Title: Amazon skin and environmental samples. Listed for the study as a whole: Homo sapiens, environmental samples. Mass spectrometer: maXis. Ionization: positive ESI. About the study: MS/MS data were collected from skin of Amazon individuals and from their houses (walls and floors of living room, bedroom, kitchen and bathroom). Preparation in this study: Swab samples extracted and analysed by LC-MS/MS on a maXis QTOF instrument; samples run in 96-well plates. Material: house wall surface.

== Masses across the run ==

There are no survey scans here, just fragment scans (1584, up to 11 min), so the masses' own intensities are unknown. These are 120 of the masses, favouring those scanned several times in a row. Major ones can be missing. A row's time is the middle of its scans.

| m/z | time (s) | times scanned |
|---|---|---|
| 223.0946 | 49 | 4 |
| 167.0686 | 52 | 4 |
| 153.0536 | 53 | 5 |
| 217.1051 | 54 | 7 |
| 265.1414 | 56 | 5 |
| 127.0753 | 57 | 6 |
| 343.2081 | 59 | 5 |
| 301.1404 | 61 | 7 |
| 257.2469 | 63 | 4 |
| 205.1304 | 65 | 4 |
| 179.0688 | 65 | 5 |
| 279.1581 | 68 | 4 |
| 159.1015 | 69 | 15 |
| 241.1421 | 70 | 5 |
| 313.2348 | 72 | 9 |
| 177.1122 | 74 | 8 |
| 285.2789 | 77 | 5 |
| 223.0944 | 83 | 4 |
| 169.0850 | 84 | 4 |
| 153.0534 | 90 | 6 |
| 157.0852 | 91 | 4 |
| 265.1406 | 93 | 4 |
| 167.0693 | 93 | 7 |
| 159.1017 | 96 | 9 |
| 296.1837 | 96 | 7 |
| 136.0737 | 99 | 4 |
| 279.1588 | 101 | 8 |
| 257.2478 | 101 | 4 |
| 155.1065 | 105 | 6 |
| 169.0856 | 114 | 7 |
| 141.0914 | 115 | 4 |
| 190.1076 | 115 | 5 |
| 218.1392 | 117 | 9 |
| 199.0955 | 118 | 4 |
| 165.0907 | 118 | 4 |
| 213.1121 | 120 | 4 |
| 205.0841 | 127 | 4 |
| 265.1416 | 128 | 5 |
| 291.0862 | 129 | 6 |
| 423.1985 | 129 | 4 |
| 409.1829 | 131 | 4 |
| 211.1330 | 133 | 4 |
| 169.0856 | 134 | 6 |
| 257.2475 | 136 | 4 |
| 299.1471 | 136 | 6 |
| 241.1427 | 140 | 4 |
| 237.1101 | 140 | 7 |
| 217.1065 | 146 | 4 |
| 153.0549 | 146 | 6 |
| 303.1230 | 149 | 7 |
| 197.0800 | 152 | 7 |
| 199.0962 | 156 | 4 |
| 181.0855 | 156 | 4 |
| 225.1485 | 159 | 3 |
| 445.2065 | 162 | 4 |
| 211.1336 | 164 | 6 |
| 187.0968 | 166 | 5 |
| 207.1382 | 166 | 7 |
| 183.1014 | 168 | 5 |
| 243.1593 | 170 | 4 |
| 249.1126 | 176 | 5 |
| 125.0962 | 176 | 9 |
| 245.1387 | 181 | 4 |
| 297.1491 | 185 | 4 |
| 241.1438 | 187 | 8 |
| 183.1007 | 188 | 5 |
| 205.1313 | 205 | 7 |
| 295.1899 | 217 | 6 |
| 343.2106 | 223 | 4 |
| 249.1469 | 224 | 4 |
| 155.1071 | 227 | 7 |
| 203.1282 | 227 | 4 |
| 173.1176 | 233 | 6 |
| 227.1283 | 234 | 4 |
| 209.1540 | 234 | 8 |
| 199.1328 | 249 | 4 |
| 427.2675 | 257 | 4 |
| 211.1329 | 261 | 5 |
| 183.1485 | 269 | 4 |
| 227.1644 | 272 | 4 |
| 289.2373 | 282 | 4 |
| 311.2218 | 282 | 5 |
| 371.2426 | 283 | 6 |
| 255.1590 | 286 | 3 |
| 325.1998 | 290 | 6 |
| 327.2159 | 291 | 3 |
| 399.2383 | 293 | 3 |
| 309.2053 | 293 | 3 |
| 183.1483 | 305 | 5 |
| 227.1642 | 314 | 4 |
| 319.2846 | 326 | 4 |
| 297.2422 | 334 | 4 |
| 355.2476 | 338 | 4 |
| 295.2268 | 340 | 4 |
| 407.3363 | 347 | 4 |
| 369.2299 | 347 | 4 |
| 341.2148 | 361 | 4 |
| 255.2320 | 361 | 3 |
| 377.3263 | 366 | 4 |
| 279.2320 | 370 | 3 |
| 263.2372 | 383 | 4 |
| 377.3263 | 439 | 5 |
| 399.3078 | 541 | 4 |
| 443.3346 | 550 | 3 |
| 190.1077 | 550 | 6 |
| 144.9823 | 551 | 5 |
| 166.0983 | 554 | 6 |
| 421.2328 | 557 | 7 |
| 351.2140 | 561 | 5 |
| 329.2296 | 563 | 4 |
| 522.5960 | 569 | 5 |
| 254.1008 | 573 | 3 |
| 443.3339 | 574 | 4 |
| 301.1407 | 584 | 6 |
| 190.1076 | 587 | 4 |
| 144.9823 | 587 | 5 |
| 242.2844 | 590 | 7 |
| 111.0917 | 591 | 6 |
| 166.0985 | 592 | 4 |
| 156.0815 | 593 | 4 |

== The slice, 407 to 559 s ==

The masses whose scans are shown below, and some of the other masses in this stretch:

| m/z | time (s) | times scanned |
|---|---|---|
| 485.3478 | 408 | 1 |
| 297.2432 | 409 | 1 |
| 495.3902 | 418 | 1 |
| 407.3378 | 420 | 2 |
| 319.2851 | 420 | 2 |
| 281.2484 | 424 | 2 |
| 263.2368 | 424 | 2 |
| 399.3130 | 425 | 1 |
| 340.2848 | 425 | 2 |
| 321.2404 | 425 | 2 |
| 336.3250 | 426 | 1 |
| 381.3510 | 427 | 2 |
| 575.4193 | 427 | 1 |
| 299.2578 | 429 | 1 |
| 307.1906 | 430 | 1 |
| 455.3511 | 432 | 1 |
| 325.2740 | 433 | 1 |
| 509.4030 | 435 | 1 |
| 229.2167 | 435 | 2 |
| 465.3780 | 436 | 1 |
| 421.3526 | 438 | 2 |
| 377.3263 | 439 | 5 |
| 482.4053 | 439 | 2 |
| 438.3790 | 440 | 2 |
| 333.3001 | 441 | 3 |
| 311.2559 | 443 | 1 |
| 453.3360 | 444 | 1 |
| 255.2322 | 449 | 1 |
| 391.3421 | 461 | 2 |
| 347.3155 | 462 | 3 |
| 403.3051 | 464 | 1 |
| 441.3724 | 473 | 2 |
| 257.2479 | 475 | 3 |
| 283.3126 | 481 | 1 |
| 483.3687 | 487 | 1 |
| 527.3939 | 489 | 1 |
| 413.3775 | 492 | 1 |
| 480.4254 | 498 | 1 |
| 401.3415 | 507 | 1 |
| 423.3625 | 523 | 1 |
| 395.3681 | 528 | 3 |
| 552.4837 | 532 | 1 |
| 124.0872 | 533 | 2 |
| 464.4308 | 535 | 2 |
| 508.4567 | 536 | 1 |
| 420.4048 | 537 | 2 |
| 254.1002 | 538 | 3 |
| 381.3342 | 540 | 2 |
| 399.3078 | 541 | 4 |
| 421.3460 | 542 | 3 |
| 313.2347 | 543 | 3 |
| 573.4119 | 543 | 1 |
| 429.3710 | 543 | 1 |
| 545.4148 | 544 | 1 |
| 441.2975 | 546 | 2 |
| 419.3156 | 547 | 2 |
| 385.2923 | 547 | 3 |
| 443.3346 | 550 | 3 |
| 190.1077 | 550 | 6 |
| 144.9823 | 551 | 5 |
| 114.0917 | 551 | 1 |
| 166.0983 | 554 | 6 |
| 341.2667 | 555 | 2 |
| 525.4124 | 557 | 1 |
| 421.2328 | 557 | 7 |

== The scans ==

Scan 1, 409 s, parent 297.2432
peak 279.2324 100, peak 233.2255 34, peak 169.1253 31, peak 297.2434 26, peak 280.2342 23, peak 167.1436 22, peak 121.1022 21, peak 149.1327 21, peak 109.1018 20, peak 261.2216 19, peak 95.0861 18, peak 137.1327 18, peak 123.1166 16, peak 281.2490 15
Composition C18H33O3+; not identified further.
Peaks:
  m/z 95.0861 C7H11+
  m/z 109.1018 C8H13+ loss of C10H20O3
  m/z 121.1022 C9H13+ loss of C9H20O3
  m/z 123.1166 C9H15+ loss of C9H18O3
  m/z 137.1327 C10H17+ loss of C8H16O3
  m/z 149.1327 C11H17+ loss of C7H16O3
  m/z 167.1436 C11H19O+ loss of C7H14O2
  m/z 233.2255 C17H29+ loss of CH2O2 + H2O
  m/z 261.2216 C18H29O+ loss of 2 H2O
  m/z 279.2324 C18H31O2+ loss of H2O
  m/z 297.2434 C18H33O3+ (precursor)

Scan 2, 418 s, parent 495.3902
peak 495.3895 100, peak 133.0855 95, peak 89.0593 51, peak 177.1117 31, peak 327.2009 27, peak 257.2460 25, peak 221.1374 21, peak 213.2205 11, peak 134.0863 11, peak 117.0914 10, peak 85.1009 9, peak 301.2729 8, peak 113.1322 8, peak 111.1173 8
C26H55O8+; most likely C26H54O8 as [M+H]+. No structure assigned. Likely class: Organooxygen compounds.
Chance of each structure for C26H54O8 [M+H]+:
  Dodecylheptaglycol, CCCCCCCCCCCCOCCOCCOCCOCCOCCOCCOCCO 0.48
  something else 0.52
Peaks:
  m/z 85.1009 C6H13+
  m/z 89.0593 C4H9O2+
  m/z 111.1173 C8H15+
  m/z 113.1322 C8H17+
  m/z 117.0914 C6H13O2+
  m/z 133.0855 C6H13O3+
  m/z 177.1117 C8H17O4+
  m/z 213.2205 C14H29O+
  m/z 221.1374 C10H21O5+
  m/z 257.2460 C16H33O2+
  m/z 301.2729 C18H37O3+ loss of C8H18O5
  m/z 327.2009 C14H31O8+ loss of C12H24
  m/z 495.3895 C26H55O8+ (precursor)

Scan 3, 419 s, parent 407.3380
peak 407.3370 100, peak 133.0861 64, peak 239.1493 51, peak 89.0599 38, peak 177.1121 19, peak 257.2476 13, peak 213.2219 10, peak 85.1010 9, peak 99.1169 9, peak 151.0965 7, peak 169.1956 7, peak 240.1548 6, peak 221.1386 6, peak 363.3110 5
[M+H]+ of C22H46O6. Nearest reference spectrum Laureth-5, O(CCOCCCCCCCCCCCC)CCOCCOCCOCCO; the fit is partial, so an isomer is as likely. Branching and double-bond position are not determined by this spectrum. (Organic oxygen compounds / Organooxygen compounds).
Peaks:
  m/z 85.1010 C6H13+
  m/z 99.1169 C7H15+
  m/z 151.0965 C6H15O4+
  m/z 169.1956 C12H25+
  m/z 239.1493 C10H23O6+ loss of C12H24
  m/z 407.3370 C22H47O6+ (precursor)

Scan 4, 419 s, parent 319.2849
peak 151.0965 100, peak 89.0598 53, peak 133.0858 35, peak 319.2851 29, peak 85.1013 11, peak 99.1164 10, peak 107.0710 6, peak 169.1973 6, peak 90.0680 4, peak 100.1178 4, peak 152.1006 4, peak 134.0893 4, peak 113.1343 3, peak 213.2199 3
[M+H]+ of C18H38O4. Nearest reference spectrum Triethylene Glycol Monododecyl Ether, CCCCCCCCCCCCOCCOCCOCCO; the fit is partial, so an isomer is as likely. The spectrum does not place double bonds or branches.
Peaks:
  m/z 85.1013 C6H13+
  m/z 99.1164 C7H15+
  m/z 107.0710 C4H11O3+
  m/z 151.0965 C6H15O4+ loss of C12H24
  m/z 319.2851 C18H39O4+ (precursor)

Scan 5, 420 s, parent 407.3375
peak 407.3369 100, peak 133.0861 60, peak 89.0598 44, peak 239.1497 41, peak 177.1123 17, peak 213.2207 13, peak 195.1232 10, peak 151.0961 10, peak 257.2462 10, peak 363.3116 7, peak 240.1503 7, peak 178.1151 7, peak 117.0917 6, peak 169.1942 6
Formula C22H46O6, ion [M+H]+. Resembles Laureth-5 (CCCCCCCCCCCCOCCOCCOCCOCCOCCO) but not peak for peak; possibly an isomer. The spectrum does not place double bonds or branches. Belongs to Organic oxygen compounds / Organooxygen compounds.
Peaks:
  m/z 117.0917 C6H13O2+
  m/z 151.0961 C6H15O4+
  m/z 169.1942 C12H25+
  m/z 195.1232 C8H19O5+
  m/z 239.1497 C10H23O6+ loss of C12H24
  m/z 407.3369 C22H47O6+ (precursor)

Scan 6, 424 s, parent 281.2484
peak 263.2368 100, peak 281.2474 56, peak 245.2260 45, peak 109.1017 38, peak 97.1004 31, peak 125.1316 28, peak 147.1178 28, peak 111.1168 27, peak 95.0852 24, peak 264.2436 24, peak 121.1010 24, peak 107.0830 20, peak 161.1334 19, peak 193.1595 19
Composition C18H33O2+; not identified further.
Peaks:
  m/z 95.0852 C7H11+ loss of C11H22O2
  m/z 97.1004 C7H13+ loss of C11H20O2
  m/z 109.1017 C8H13+ loss of C10H20O2
  m/z 111.1168 C8H15+ loss of C10H18O2
  m/z 121.1010 C9H13+ loss of C9H20O2
  m/z 125.1316 C9H17+ loss of C9H16O2
  m/z 147.1178 C11H15+
  m/z 193.1595 C13H21O+ loss of C5H12O
  m/z 245.2260 C18H29+ loss of 2 H2O
  m/z 263.2368 C18H31O+ loss of H2O
  m/z 281.2474 C18H33O2+ (precursor)

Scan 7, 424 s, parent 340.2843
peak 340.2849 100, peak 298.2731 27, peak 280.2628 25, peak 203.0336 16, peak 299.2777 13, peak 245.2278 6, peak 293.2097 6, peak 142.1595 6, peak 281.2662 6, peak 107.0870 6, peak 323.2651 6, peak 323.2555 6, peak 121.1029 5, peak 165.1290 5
Tentative composition C20H38NO3+.

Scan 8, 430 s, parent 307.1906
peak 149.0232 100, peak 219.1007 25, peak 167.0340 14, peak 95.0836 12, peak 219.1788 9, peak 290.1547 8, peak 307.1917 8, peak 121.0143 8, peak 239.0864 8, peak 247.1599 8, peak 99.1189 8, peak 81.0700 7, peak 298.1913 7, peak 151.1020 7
Composition C18H27O4+; not identified further. Likely class: Benzene and substituted derivatives.
Chance of each structure for C18H26O4 [M+H]+:
  Dipentyl phthalate, CCCCCOC(=O)c1ccccc1C(=O)OCCCCC 0.32
  Monoisodecyl phthalate, CC(C)CCCCCCCOC(=O)c1ccccc1C(=O)O 0.06
  2-{[(6-ethyloctyl)oxy]carbonyl}benzoic acid, CCC(CC)CCCCCOC(=O)c1ccccc1C(=O)O 0.05
  Methyl nonyl phthalate, CCCCCCCCCOC(=O)c1ccccc1C(=O)OC 0.04
  2-O-(3-methylbutyl) 1-O-pentyl benzene-1,2-dicarboxylate, CCCCCOC(=O)c1ccccc1C(=O)OCCC(C)C 0.04
  something else 0.49
Peaks:
  m/z 81.0700 C6H9+
  m/z 149.0232 C8H5O3+ loss of C10H22O
  m/z 167.0340 C8H7O4+ loss of C10H20
  m/z 219.1007 C13H15O3+ loss of C5H12O
  m/z 307.1917 C18H27O4+ (precursor)

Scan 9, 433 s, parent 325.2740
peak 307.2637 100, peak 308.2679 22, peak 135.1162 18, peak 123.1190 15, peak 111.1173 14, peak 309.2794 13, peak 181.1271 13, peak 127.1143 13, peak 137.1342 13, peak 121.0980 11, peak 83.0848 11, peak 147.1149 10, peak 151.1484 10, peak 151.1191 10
Composition C20H37O3+; not identified further.
Chance of each structure for C20H36O3 [M+H]+:
  CC(CCC1C(C)(O)CCC2C(C)(C)CCCC21C)CC(=O)O 0.13
  something else 0.87
Peaks:
  m/z 83.0848 C6H11+
  m/z 111.1173 C8H15+
  m/z 135.1162 C10H15+ loss of C10H22O3
  m/z 151.1484 C11H19+ loss of C9H18O3
  m/z 307.2637 C20H35O2+ loss of H2O

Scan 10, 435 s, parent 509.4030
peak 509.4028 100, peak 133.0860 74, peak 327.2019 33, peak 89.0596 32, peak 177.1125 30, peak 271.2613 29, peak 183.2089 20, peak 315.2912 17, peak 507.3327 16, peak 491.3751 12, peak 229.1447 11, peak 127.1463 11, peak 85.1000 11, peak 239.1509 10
C27H57O8+; most likely C27H56O8 as [M+H]+. No structure assigned.
Chance of each structure for C27H56O8 [M+H]+:
  CCCCCCCCCCCCCOCCOCCOCCOCCOCCOCCOCCO 0.27
  CC(C)CCCCCCCCCCOCCOCCOCCOCCOCCOCCOCCO 0.11
  something else 0.62
Peaks:
  m/z 229.1447 C12H21O4+
  m/z 315.2912 C19H39O3+ loss of C8H18O5
  m/z 327.2019 C14H31O8+ loss of C13H26
  m/z 509.4028 C27H57O8+ (precursor)

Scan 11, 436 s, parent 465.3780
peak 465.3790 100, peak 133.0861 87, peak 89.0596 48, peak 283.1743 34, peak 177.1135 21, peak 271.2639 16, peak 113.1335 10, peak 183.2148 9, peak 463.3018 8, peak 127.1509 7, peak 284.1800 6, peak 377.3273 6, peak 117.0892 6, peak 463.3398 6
C25H53O7+; most likely C25H52O7 as [M+H]+. No structure assigned.
Chance of each structure for C25H52O7 [M+H]+:
  CCCCCCCCCCCCCOCCOCCOCCOCCOCCOCCO 0.34
  CC(C)CCCCCCCCCCOCCOCCOCCOCCOCCOCCO 0.13
  something else 0.53
Peaks:
  m/z 113.1335 C8H17+
  m/z 271.2639 C17H35O2+ loss of C8H18O5
  m/z 283.1743 C12H27O7+ loss of C13H26
  m/z 377.3273 C21H45O5+ loss of C4H8O2
  m/z 465.3790 C25H53O7+ (precursor)

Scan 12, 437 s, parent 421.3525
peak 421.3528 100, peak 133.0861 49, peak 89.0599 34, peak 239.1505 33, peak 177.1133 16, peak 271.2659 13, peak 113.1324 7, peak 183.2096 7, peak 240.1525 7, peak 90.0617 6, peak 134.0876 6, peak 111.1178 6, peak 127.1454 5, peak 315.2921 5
C23H49O6+; most likely C23H48O6 as [M+H]+. No structure assigned. Likely class: Organooxygen compounds.
Chance of each structure for C23H48O6 [M+H]+:
  2-[2-[2-[2-(2-tridecoxyethoxy)ethoxy]ethoxy]ethoxy]ethanol, CCCCCCCCCCCCCOCCOCCOCCOCCOCCO 0.46
  CC(C)CC(C)CC(C)CC(C)COCCOCCOCCOCCOCCO 0.04
  CC(C)CC(C)CCCC(C)CCOCCOCCOCCOCCOCCO 0.03
  something else 0.47
Peaks:
  m/z 111.1178 C8H15+
  m/z 113.1324 C8H17+
  m/z 183.2096 C13H27+
  m/z 239.1505 C10H23O6+ loss of C13H26
  m/z 421.3528 C23H49O6+ (precursor)

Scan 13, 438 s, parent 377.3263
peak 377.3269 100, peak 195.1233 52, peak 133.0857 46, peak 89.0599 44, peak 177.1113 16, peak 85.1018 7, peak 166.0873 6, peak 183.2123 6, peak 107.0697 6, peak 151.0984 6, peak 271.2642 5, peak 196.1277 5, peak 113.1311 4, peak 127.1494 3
C21H45O5+; most likely C21H44O5 as [M+H]+. No structure assigned. Likely class: Organooxygen compounds.
Chance of each structure for C21H44O5 [M+H]+:
  2-[2-[2-(2-tridecoxyethoxy)ethoxy]ethoxy]ethanol, CCCCCCCCCCCCCOCCOCCOCCOCCO 0.43
  2-[2-[2-[2-(11-methyldodecoxy)ethoxy]ethoxy]ethoxy]ethanol, CC(C)CCCCCCCCCCOCCOCCOCCOCCO 0.05
  something else 0.52
Peaks:
  m/z 85.1018 C6H13+
  m/z 107.0697 C4H11O3+
  m/z 195.1233 C8H19O5+ loss of C13H26
  m/z 271.2642 C17H35O2+ loss of C4H10O3
  m/z 377.3269 C21H45O5+ (precursor)

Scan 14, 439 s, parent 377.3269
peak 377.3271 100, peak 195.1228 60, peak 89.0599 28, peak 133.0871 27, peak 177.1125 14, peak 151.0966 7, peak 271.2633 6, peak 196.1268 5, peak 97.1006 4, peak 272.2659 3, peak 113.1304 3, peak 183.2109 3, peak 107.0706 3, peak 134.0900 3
C21H45O5+; most likely C21H44O5 as [M+H]+. No structure assigned. Likely class: Organooxygen compounds.
Chance of each structure for C21H44O5 [M+H]+:
  2-[2-[2-(2-tridecoxyethoxy)ethoxy]ethoxy]ethanol, CCCCCCCCCCCCCOCCOCCOCCOCCO 0.43
  2-[2-[2-[2-(11-methyldodecoxy)ethoxy]ethoxy]ethoxy]ethanol, CC(C)CCCCCCCCCCOCCOCCOCCOCCO 0.05
  something else 0.52
Peaks:
  m/z 97.1006 C7H13+
  m/z 107.0706 C4H11O3+
  m/z 151.0966 C6H15O4+
  m/z 183.2109 C13H27+ loss of C8H18O5
  m/z 195.1228 C8H19O5+ loss of C13H26
  m/z 271.2633 C17H35O2+ loss of C4H10O3
  m/z 377.3271 C21H45O5+ (precursor)

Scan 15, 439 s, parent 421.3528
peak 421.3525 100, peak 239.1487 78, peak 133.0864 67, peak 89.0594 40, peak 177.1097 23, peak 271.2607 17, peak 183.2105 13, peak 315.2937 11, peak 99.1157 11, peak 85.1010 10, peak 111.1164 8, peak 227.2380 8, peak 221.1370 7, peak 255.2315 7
Composition C23H49O6+; not identified further. Likely class: Organooxygen compounds.
Peaks:
  m/z 85.1010 C6H13+
  m/z 111.1164 C8H15+
  m/z 183.2105 C13H27+
  m/z 227.2380 C15H31O+ loss of C8H18O5
  m/z 239.1487 C10H23O6+ loss of C13H26
  m/z 421.3525 C23H49O6+ (precursor)

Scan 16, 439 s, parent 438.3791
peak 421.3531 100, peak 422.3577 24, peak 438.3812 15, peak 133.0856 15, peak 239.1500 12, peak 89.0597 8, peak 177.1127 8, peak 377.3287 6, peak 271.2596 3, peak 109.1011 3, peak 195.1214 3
Elutes with scan 12, and the two masses fit one molecule, C23H48O6, as [M+H]+ there and [M+NH4]+ here. That would make the ion C23H52NO6+.
Chance of each structure for C23H48O6 [M+NH4]+:
  2-[2-[2-[2-(2-tridecoxyethoxy)ethoxy]ethoxy]ethoxy]ethanol, CCCCCCCCCCCCCOCCOCCOCCOCCOCCO 0.37
  CCCCCCCCCCC(C)COCCOCCOCCOCCOCCO (in silico) 0.03
  something else 0.60
Peaks:
  m/z 239.1500 C10H23O6+ loss of C13H29N
  m/z 377.3287 C21H45O5+ loss of C2H7NO
  m/z 421.3531 C23H49O6+ loss of NH3
  m/z 438.3812 C23H52NO6+ (precursor)

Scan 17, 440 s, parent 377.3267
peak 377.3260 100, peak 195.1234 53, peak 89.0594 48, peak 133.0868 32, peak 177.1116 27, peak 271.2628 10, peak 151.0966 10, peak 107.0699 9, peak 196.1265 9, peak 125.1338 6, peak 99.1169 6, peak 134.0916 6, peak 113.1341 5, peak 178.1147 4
C21H45O5+; most likely C21H44O5 as [M+H]+. No structure assigned. Likely class: Organooxygen compounds.
Chance of each structure for C21H44O5 [M+H]+:
  2-[2-[2-(2-tridecoxyethoxy)ethoxy]ethoxy]ethanol, CCCCCCCCCCCCCOCCOCCOCCOCCO 0.43
  2-[2-[2-[2-(11-methyldodecoxy)ethoxy]ethoxy]ethoxy]ethanol, CC(C)CCCCCCCCCCOCCOCCOCCOCCO 0.05
  something else 0.52
Peaks:
  m/z 99.1169 C7H15+
  m/z 107.0699 C4H11O3+
  m/z 151.0966 C6H15O4+
  m/z 195.1234 C8H19O5+ loss of C13H26
  m/z 271.2628 C17H35O2+ loss of C4H10O3
  m/z 377.3260 C21H45O5+ (precursor)

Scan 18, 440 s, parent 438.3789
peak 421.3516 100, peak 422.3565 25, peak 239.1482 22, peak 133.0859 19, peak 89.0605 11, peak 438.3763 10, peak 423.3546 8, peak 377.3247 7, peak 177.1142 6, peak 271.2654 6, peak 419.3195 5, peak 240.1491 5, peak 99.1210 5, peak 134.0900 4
Comes out with scan 12, and together they fit one molecule, C23H48O6, as [M+H]+ there and [M+NH4]+ here. The ion is then C23H52NO6+.
Chance of each structure for C23H48O6 [M+NH4]+:
  2-[2-[2-[2-(2-tridecoxyethoxy)ethoxy]ethoxy]ethoxy]ethanol, CCCCCCCCCCCCCOCCOCCOCCOCCOCCO 0.37
  CCCCCCCCCCC(C)COCCOCCOCCOCCOCCO (in silico) 0.03
  something else 0.60
Peaks:
  m/z 239.1482 C10H23O6+ loss of C13H29N
  m/z 377.3247 C21H45O5+ loss of C2H7NO
  m/z 421.3516 C23H49O6+ loss of NH3
  m/z 438.3763 C23H52NO6+ (precursor)

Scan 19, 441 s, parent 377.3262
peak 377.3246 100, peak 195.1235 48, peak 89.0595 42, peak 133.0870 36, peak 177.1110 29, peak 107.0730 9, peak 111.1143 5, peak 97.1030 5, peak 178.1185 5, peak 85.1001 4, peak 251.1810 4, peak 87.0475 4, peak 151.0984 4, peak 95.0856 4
C21H45O5+; most likely C21H44O5 as [M+H]+. No structure assigned. Likely class: Organooxygen compounds.
Chance of each structure for C21H44O5 [M+H]+:
  2-[2-[2-(2-tridecoxyethoxy)ethoxy]ethoxy]ethanol, CCCCCCCCCCCCCOCCOCCOCCOCCO 0.43
  2-[2-[2-[2-(11-methyldodecoxy)ethoxy]ethoxy]ethoxy]ethanol, CC(C)CCCCCCCCCCOCCOCCOCCOCCO 0.05
  something else 0.52
Peaks:
  m/z 85.1001 C6H13+
  m/z 95.0856 C7H11+
  m/z 195.1235 C8H19O5+ loss of C13H26
  m/z 377.3246 C21H45O5+ (precursor)

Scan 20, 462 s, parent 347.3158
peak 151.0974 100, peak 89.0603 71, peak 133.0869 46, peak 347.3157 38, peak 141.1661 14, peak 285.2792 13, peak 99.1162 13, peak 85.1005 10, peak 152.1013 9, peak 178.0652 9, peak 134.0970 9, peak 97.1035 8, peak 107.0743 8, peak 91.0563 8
C20H43O4+; most likely C20H42O4 as [M+H]+. No structure assigned. Likely class: Organooxygen compounds.
Chance of each structure for C20H42O4 [M+H]+:
  2-[2-(2-tetradecoxyethoxy)ethoxy]ethanol, CCCCCCCCCCCCCCOCCOCCOCCO 0.59
  something else 0.41
Peaks:
  m/z 85.1005 C6H13+
  m/z 99.1162 C7H15+
  m/z 151.0974 C6H15O4+ loss of C14H28
  m/z 285.2792 C18H37O2+ loss of C2H6O2
  m/z 347.3157 C20H43O4+ (precursor)

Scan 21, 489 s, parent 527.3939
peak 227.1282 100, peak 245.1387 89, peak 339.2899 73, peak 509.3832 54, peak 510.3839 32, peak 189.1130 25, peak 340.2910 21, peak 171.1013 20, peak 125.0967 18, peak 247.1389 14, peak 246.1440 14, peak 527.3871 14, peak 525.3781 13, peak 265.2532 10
Tentative composition C30H55O7+.
Peaks:
  m/z 125.0967 C8H13O+
  m/z 171.1013 C9H15O3+
  m/z 189.1130 C9H17O4+
  m/z 227.1282 C12H19O4+
  m/z 245.1387 C12H21O5+
  m/z 265.2532 C18H33O+
  m/z 339.2899 C21H39O3+ loss of C9H16O4
  m/z 509.3832 C30H53O6+ loss of H2O

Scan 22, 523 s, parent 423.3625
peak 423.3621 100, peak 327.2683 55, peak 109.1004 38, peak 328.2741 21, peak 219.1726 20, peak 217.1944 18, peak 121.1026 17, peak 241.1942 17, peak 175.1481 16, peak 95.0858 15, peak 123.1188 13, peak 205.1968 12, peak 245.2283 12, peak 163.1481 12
Composition C30H47O+; not identified further.
Peaks:
  m/z 95.0858 C7H11+
  m/z 109.1004 C8H13+
  m/z 163.1481 C12H19+
  m/z 175.1481 C13H19+
  m/z 217.1944 C16H25+
  m/z 241.1942 C18H25+ loss of C12H22O
  m/z 327.2683 C23H35O+ loss of C7H12
  m/z 423.3621 C30H47O+ (precursor)

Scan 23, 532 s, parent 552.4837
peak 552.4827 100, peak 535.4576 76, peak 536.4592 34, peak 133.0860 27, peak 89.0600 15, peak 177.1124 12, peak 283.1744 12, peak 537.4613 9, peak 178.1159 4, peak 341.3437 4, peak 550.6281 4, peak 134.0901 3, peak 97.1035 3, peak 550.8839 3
C30H66NO7+; most likely C30H62O7 as [M+NH4]+. No structure assigned. Likely class: Organooxygen compounds.
Chance of each structure for C30H62O7 [M+NH4]+:
  CCCCCCCCCCCCCCCCCCOCCOCCOCCOCCOCCOCCO 0.49
  something else 0.51
Peaks:
  m/z 283.1744 C12H27O7+
  m/z 535.4576 C30H63O7+ loss of NH3
  m/z 552.4827 C30H66NO7+ (precursor)

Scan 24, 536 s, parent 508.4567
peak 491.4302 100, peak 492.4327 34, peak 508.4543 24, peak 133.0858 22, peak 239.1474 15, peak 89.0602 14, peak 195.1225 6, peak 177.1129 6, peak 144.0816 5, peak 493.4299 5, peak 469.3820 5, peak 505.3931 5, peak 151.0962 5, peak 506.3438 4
C28H62NO6+; most likely C28H58O6 as [M+NH4]+. No structure assigned.
Chance of each structure for C28H58O6 [M+NH4]+:
  2-[2-[2-[2-(2-octadecoxyethoxy)ethoxy]ethoxy]ethoxy]ethanol, CCCCCCCCCCCCCCCCCCOCCOCCOCCOCCOCCO 0.44
  something else 0.56
Peaks:
  m/z 151.0962 C6H15O4+
  m/z 195.1225 C8H19O5+
  m/z 239.1474 C10H23O6+
  m/z 491.4302 C28H59O6+ loss of NH3
  m/z 508.4543 C28H62NO6+ (precursor)

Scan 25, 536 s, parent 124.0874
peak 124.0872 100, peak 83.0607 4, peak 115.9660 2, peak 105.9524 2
Composition C6H10N3+; not identified further.
Peaks:
  m/z 83.0607 C4H7N2+ loss of C2H3N
  m/z 124.0872 C6H10N3+ (precursor)

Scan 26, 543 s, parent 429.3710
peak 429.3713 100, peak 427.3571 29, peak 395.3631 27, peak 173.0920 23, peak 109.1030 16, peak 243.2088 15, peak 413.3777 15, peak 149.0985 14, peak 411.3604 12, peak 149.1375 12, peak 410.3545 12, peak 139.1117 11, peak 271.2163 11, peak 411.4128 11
Tentative composition C29H49O2+. This scan alone may not settle the call.

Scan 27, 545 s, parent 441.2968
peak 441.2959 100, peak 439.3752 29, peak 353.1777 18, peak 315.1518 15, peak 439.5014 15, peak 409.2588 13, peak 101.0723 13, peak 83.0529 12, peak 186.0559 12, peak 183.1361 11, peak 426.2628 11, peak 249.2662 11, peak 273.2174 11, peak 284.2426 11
Tentative composition C26H42NaO4+. This scan alone may not settle the call. Some main peaks are unassigned, so the spectrum may be mixed.

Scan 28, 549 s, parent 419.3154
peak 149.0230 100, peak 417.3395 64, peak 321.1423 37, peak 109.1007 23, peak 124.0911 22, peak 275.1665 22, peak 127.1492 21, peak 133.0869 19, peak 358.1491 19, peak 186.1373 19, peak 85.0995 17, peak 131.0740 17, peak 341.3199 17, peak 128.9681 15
Tentative composition C26H43O4+. Some main peaks are unassigned, so the spectrum may be mixed.

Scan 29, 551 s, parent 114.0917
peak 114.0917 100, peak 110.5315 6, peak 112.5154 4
Tentative composition C6H12NO+. This scan alone may not settle the call.

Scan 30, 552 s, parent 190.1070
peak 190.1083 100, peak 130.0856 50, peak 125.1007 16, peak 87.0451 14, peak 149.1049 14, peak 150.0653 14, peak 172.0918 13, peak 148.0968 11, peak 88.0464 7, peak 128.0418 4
Composition C8H16NO4+; not identified further.
Peaks:
  m/z 87.0451 C4H7O2+ loss of C4H9NO2
  m/z 130.0856 C6H12NO2+ loss of C2H4O2
  m/z 148.0968 C6H14NO3+ loss of C2H2O
  m/z 190.1083 C8H16NO4+ (precursor)

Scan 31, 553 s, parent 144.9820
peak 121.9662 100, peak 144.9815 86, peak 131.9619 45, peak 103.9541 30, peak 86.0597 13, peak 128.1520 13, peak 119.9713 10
Likely inorganic or metal-containing ion.

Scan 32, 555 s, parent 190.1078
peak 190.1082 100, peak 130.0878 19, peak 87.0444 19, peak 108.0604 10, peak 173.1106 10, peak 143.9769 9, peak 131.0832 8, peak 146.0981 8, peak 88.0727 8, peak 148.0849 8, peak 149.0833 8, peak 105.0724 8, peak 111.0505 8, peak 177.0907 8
Tentative composition C8H16NO4+.

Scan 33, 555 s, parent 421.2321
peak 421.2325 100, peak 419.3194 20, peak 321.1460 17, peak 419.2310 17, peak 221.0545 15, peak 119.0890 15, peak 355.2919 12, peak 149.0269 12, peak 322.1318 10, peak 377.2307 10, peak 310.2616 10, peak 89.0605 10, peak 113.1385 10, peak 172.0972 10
Tentative composition C18H39NaO7P+. This scan alone may not settle the call.

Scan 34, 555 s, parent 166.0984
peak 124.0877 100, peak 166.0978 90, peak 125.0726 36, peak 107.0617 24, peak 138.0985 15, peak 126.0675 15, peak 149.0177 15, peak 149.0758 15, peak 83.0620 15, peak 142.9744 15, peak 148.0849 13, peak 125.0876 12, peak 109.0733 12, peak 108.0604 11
Composition C8H12N3O+; not identified further. This scan alone may not settle the call.

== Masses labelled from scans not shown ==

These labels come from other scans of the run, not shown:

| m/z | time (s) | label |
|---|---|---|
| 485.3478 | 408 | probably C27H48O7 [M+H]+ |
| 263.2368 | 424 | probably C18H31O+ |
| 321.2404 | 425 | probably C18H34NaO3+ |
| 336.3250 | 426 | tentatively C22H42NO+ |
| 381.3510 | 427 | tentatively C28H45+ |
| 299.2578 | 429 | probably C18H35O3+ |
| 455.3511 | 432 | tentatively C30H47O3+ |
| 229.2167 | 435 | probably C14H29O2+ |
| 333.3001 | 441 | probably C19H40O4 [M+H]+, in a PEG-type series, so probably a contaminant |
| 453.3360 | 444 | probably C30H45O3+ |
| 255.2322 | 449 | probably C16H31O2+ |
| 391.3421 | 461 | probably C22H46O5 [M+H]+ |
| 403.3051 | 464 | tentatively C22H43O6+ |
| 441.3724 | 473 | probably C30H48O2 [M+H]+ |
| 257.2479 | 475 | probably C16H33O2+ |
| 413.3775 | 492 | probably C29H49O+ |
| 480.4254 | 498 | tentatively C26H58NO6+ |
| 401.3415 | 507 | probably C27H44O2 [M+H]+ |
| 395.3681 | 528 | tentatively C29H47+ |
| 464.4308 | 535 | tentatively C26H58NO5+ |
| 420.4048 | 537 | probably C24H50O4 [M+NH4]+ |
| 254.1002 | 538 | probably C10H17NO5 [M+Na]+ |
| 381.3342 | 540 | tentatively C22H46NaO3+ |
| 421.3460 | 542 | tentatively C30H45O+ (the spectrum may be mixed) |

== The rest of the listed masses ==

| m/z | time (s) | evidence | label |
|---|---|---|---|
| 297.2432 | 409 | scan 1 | C18H33O3+ |
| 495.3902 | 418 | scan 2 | probably C26H54O8 [M+H]+ |
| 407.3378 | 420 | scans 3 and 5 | tentatively Laureth-5 or an isomer, C22H46O6 [M+H]+, usually a lab contaminant |
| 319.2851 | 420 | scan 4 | tentatively Triethylene Glycol Monododecyl Ether or an isomer, C18H38O4 [M+H]+, usually a lab contaminant |
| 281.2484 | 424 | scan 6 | C18H33O2+ |
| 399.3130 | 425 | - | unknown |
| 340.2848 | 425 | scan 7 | tentatively C20H38NO3+ |
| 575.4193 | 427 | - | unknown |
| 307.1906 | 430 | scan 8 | C18H27O4+ |
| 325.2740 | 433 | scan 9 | C20H37O3+ |
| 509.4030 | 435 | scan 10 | probably C27H56O8 [M+H]+, in a PEG-type series, so probably a contaminant |
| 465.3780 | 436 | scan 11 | probably C25H52O7 [M+H]+, in a PEG-type series, so probably a contaminant |
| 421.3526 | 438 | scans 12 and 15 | probably C23H48O6 [M+H]+, in a PEG-type series, so probably a contaminant |
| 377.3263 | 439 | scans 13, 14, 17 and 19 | probably C21H44O5 [M+H]+, in a PEG-type series, so probably a contaminant |
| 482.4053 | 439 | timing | probably [M+NH4]+ of the molecule that gives 465.3780 (C25H52O7), in a PEG-type series, so probably a contaminant |
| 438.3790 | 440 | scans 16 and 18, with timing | probably [M+NH4]+ of the molecule that gives 421.3526 (C23H48O6), in a PEG-type series, so probably a contaminant |
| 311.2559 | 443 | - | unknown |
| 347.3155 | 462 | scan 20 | probably C20H42O4 [M+H]+ |
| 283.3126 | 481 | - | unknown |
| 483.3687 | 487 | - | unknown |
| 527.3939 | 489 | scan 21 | tentatively C30H55O7+ |
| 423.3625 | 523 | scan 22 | C30H47O+ |
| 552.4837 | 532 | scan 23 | probably C30H62O7 [M+NH4]+ |
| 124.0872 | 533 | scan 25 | C6H10N3+ |
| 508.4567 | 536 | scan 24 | probably C28H58O6 [M+NH4]+ |
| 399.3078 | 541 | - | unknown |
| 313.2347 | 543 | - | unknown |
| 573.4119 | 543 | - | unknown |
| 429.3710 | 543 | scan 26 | tentatively C29H49O2+ |
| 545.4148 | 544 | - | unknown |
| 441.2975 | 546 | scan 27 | tentatively C26H42NaO4+ (the spectrum may be mixed) |
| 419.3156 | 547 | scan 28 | tentatively C26H43O4+ (the spectrum may be mixed) |
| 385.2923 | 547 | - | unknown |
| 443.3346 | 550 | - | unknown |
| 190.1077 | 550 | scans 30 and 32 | C8H16NO4+ |
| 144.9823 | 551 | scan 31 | probably an inorganic or metal-containing ion |
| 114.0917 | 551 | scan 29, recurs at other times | tentatively C6H12NO+ (perhaps background, or a peak's tail) |
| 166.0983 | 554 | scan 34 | probably C8H12N3O+ |
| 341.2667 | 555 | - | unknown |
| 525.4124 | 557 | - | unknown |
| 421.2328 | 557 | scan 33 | tentatively C18H39NaO7P+ |

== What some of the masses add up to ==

- At 436 s, 2 masses probably come from one molecule, C25H52O7, in a PEG-type series, so probably a contaminant: 465.3780 [M+H]+ and 482.4053 [M+NH4]+.
- At 438 s, 2 masses probably come from one molecule, C23H48O6, in a PEG-type series, so probably a contaminant: 421.3526 [M+H]+ and 438.3790 [M+NH4]+.